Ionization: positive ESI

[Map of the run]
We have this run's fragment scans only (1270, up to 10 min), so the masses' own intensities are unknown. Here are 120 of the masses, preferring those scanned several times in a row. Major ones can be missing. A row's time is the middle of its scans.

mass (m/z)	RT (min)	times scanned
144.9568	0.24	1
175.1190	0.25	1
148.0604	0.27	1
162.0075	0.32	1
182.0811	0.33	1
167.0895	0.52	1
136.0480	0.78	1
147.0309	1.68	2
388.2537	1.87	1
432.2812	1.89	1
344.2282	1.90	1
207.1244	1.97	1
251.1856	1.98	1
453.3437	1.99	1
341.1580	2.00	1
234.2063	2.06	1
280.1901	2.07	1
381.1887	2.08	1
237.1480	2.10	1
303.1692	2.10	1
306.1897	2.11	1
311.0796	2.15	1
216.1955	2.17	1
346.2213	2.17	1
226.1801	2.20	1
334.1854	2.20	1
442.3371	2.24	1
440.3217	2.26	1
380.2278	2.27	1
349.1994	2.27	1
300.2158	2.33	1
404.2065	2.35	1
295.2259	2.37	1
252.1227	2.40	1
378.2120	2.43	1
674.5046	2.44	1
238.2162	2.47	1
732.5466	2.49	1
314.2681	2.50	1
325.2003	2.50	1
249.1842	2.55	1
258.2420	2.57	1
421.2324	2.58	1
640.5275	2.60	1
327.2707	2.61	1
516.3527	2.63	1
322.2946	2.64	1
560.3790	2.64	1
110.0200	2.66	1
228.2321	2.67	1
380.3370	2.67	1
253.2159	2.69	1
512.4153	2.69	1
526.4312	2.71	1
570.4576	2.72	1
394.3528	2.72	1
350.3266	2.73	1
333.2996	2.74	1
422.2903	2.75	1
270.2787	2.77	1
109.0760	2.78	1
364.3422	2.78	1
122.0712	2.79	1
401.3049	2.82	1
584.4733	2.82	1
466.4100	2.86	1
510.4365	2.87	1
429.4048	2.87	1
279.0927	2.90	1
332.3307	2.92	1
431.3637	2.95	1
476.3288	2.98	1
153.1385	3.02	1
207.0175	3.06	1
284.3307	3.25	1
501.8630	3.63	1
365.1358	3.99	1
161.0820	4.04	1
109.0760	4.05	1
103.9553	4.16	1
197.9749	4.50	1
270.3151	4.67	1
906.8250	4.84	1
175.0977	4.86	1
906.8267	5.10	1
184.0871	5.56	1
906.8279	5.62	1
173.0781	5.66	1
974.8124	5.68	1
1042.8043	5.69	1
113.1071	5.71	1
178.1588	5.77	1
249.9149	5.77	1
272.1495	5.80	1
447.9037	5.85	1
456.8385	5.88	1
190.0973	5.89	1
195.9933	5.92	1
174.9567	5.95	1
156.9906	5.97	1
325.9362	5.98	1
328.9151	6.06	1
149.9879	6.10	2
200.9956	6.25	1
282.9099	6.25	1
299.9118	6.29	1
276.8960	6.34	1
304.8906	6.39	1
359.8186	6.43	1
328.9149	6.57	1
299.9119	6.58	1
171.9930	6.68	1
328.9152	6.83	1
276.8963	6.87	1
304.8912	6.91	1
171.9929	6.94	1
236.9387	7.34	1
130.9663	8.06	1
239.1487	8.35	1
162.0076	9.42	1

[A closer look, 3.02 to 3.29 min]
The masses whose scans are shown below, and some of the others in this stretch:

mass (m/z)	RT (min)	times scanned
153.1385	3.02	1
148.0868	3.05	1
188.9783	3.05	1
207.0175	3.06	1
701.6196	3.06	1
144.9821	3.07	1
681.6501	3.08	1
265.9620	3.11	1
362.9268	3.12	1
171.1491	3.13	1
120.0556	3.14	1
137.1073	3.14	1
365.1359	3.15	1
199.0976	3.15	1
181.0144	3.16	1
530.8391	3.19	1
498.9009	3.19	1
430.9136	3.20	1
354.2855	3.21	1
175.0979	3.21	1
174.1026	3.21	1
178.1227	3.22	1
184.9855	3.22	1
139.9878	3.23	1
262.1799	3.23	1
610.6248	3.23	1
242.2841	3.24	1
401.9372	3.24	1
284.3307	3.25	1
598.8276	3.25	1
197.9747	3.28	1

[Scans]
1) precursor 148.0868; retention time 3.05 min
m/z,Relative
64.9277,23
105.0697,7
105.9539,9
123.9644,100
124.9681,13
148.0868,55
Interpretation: Best ion formula, uncertain: C8H10N3+. This ion alone may not settle the call. Some main peaks are unassigned, so the spectrum may be mixed.

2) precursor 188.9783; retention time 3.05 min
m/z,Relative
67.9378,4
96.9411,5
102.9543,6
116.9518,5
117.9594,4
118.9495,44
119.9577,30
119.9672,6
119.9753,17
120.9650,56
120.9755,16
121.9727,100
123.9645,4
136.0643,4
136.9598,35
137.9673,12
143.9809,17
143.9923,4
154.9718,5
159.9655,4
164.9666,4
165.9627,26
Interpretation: Likely inorganic or metal-containing ion.

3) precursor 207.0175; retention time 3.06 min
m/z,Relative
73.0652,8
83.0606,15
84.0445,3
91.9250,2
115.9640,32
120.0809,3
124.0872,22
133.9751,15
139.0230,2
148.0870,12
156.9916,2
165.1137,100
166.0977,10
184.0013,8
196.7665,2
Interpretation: Small ions: 83.0606 C4H7N2+.

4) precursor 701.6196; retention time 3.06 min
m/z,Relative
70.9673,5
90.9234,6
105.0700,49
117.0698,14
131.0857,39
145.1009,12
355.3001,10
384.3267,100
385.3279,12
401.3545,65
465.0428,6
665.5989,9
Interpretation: Best ion formula, uncertain: C44H81N2O4+. Likely class: Fatty Acyls.
Structure candidates for C44H80N2O4 [M+H]+, most likely first:
CCCCCCC(O)CCCCCCCCCCC(=O)NCc1cccc(CNC(=O)CCCCCCCCCCC(O)CCCCCC)c1, p=32%
none of these, p=68%
Fragment ions:
105.0700 C8H9+
117.0698 C9H9+
131.0857 C10H11+
145.1009 C11H13+
355.3001 C25H39O+
384.3267 C26H42NO+
401.3545 C26H45N2O+
665.5989 C44H77N2O2+ (loss of 2 H2O)

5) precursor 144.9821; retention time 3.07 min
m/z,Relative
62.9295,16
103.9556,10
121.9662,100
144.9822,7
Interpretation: Likely inorganic or metal-containing ion.

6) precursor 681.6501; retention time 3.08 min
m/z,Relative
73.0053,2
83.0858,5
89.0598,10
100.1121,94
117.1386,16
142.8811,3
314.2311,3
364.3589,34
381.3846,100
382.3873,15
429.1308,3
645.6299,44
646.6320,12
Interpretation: C42H85N2O4+; most likely C42H84N2O4 as [M+H]+. No structure assigned. Likely class: Fatty Acyls.
Fragment ions:
83.0858 C6H11+
100.1121 C6H14N+
117.1386 C6H17N2+
364.3589 C24H46NO+
381.3846 C24H49N2O+
645.6299 C42H81N2O2+ (loss of 2 H2O)

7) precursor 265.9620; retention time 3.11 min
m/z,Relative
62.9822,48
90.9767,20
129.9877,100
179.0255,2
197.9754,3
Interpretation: Likely inorganic or metal-containing ion.

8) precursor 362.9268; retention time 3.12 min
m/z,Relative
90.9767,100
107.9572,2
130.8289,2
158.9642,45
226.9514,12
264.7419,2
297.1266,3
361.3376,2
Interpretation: Likely salt cluster ion.

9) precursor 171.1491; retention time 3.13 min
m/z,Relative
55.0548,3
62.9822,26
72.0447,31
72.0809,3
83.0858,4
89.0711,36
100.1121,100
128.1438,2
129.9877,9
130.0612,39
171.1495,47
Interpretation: C9H19N2O+; most likely C9H18N2O as [M+H]+. No structure assigned.
Fragment ions:
72.0447 C3H6NO+ (loss of C6H13N)
89.0711 C3H9N2O+ (loss of C6H10)
100.1121 C6H14N+ (loss of C3H5NO)
171.1495 C9H19N2O+ (precursor)

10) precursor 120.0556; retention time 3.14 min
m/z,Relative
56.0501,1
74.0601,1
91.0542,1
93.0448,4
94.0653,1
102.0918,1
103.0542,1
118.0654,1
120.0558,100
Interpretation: C6H6N3+; most likely C6H5N3 as [M+H]+. No structure assigned.

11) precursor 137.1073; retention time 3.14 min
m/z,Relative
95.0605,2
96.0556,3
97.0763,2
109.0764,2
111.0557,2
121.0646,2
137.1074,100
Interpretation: C8H13N2+; most likely C8H12N2 as [M+H]+. No structure assigned.

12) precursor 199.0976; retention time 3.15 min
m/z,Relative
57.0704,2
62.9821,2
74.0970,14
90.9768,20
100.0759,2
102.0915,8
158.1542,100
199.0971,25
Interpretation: No annotation.

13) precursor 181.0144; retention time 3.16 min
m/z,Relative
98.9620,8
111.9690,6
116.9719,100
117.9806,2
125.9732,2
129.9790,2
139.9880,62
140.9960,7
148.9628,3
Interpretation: Likely inorganic or metal-containing ion.

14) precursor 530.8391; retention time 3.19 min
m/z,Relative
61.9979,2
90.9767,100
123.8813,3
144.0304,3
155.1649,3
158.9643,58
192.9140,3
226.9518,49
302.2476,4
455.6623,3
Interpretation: Probably not a sample metabolite as such: salt cluster ion, C5H9O12Cl2Na7K+.

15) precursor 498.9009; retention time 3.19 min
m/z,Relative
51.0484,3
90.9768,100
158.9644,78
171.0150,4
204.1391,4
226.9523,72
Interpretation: Likely salt cluster ion.

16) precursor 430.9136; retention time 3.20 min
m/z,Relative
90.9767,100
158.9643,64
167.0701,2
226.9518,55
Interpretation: Likely salt cluster ion.

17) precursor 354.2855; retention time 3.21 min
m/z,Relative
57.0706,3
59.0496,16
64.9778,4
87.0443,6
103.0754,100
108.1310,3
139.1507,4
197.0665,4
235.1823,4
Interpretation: C17H40NO6+; most likely C17H36O6 as [M+NH4]+. No structure assigned. Likely class: Organooxygen compounds.
Structure candidates for C17H36O6 [M+NH4]+, most likely first:
CCCCOCCOCCOCOCCOCCOCCCC, p=40%
none of these, p=60%
Fragment ions:
59.0496 C3H7O+
87.0443 C4H7O2+
103.0754 C5H11O2+

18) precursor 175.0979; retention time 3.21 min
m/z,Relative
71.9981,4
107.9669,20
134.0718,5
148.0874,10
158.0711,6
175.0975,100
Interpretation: C9H11N4+; most likely C9H10N4 as [M+H]+. No structure assigned.

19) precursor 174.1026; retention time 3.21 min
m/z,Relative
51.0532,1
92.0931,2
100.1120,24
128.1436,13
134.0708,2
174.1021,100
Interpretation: Small ions: 134.0708 C7H8N3+, 100.1120 C6H14N+.

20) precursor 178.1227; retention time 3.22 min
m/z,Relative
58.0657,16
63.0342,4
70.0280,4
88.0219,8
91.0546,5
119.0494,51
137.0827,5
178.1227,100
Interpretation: Ion formula C11H16NO+; adduct and structure open.
Structure candidates for C11H16NO [M]+, most likely first:
(3-formylphenyl)methyl-trimethylazanium, C[N+](C)(C)Cc1cccc(C=O)c1, p=34%
(2-formylphenyl)methyl-trimethylazanium, C[N+](C)(C)Cc1ccccc1C=O, p=27%
trimethyl(phenacyl)azanium, C[N+](C)(C)CC(=O)c1ccccc1, p=16%
(4-formylphenyl)methyl-trimethylazanium, C[N+](C)(C)Cc1ccc(C=O)cc1, p=4%
none of these, p=19%
Fragment ions:
58.0657 C3H8N+
70.0280 C3H4NO+
91.0546 C7H7+ (loss of C4H9NO)
119.0494 C8H7O+ (loss of C3H9N)
178.1227 C11H16NO+ (precursor)

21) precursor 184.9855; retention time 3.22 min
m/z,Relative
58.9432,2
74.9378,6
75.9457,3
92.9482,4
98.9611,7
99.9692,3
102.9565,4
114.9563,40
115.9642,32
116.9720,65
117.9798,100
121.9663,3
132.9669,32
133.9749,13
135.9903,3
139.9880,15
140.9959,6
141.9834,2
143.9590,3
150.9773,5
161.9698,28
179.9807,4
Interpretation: Likely inorganic or metal-containing ion.

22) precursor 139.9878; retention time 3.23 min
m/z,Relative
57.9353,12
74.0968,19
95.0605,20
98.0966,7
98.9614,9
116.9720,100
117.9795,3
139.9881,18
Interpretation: Probably not a sample metabolite as such: nickel adduct ion, NiC4H6N2+.

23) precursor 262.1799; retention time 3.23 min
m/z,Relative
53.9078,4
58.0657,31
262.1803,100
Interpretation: Ion formula C16H24NO2+; adduct and structure open. A better scan would help confirm this.
Fragment ions:
58.0657 C3H8N+
262.1803 C16H24NO2+ (precursor)

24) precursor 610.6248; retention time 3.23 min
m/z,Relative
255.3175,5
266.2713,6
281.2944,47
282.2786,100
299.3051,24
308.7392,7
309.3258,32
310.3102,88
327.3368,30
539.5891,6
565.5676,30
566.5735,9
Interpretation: Candidate ion formulas, none certain: C38H80N3O2+ 0.72. If right, neutral C38H79N3O2, [M+H]+. Assuming C38H80N3O2+: fragment formulas: 565.5676 C36H73N2O2+, 539.5891 C35H75N2O+, 327.3368 C20H43N2O+, 310.3102 C20H40NO+, 309.3258 C20H41N2+, 299.3051 C18H39N2O+, 282.2786 C18H36NO+, 281.2944 C18H37N2+. Neutral losses: C2H7N to 565.5676.

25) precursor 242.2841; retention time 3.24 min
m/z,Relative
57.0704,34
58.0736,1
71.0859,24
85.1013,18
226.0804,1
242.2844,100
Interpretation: Ion formula C16H36N+; adduct and structure open. Likely class: Organonitrogen compounds.
Fragment ions:
57.0704 C4H9+
71.0859 C5H11+
85.1013 C6H13+
242.2844 C16H36N+ (precursor)

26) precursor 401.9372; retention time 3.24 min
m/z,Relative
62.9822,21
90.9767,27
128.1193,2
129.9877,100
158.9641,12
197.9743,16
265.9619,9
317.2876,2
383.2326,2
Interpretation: Likely inorganic or metal-containing ion.

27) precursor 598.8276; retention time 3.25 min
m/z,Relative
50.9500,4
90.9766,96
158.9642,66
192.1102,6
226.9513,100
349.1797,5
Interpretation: Likely inorganic or metal-containing ion.

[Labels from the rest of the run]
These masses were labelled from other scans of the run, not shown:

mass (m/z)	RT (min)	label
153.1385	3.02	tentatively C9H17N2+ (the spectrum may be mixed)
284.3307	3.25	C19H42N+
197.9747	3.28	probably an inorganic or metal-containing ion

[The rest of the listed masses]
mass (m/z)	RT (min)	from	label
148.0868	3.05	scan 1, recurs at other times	tentatively C8H10N3+ (the spectrum may be mixed) (perhaps background, or a peak's tail)
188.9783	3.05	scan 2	probably an inorganic or metal-containing ion
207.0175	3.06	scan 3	unknown
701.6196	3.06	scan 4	tentatively C44H81N2O4+
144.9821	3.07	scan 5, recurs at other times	probably an inorganic or metal-containing ion (perhaps background, or a peak's tail)
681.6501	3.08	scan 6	probably C42H84N2O4 [M+H]+
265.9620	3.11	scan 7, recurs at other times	probably an inorganic or metal-containing ion (perhaps background, or a peak's tail)
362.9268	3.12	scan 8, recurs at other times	probably a salt cluster ion (perhaps background, or a peak's tail)
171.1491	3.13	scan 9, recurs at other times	probably C9H18N2O [M+H]+ (perhaps background, or a peak's tail)
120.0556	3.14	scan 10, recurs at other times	probably C6H5N3 [M+H]+ (perhaps background, or a peak's tail)
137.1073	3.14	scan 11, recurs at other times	probably C8H12N2 [M+H]+ (perhaps background, or a peak's tail)
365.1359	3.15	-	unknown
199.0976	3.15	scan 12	unknown
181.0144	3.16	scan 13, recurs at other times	probably an inorganic or metal-containing ion (perhaps background, or a peak's tail)
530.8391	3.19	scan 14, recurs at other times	probably a salt cluster ion (perhaps background, or a peak's tail)
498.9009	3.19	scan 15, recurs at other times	probably a salt cluster ion (perhaps background, or a peak's tail)
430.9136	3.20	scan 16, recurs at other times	probably a salt cluster ion (perhaps background, or a peak's tail)
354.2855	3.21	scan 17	probably C17H36O6 [M+NH4]+
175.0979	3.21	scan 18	probably C9H10N4 [M+H]+
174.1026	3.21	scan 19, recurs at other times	unknown (perhaps background, or a peak's tail)
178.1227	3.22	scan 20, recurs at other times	C11H16NO+ (perhaps background, or a peak's tail)
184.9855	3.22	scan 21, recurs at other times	probably an inorganic or metal-containing ion (perhaps background, or a peak's tail)
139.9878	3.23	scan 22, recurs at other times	probably a nickel adduct ion (perhaps background, or a peak's tail)
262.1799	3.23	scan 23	probably C16H24NO2+
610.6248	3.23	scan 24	unknown
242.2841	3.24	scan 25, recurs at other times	C16H36N+ (perhaps background, or a peak's tail)
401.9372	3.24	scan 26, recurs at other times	probably an inorganic or metal-containing ion (perhaps background, or a peak's tail)
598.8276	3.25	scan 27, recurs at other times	probably an inorganic or metal-containing ion (perhaps background, or a peak's tail)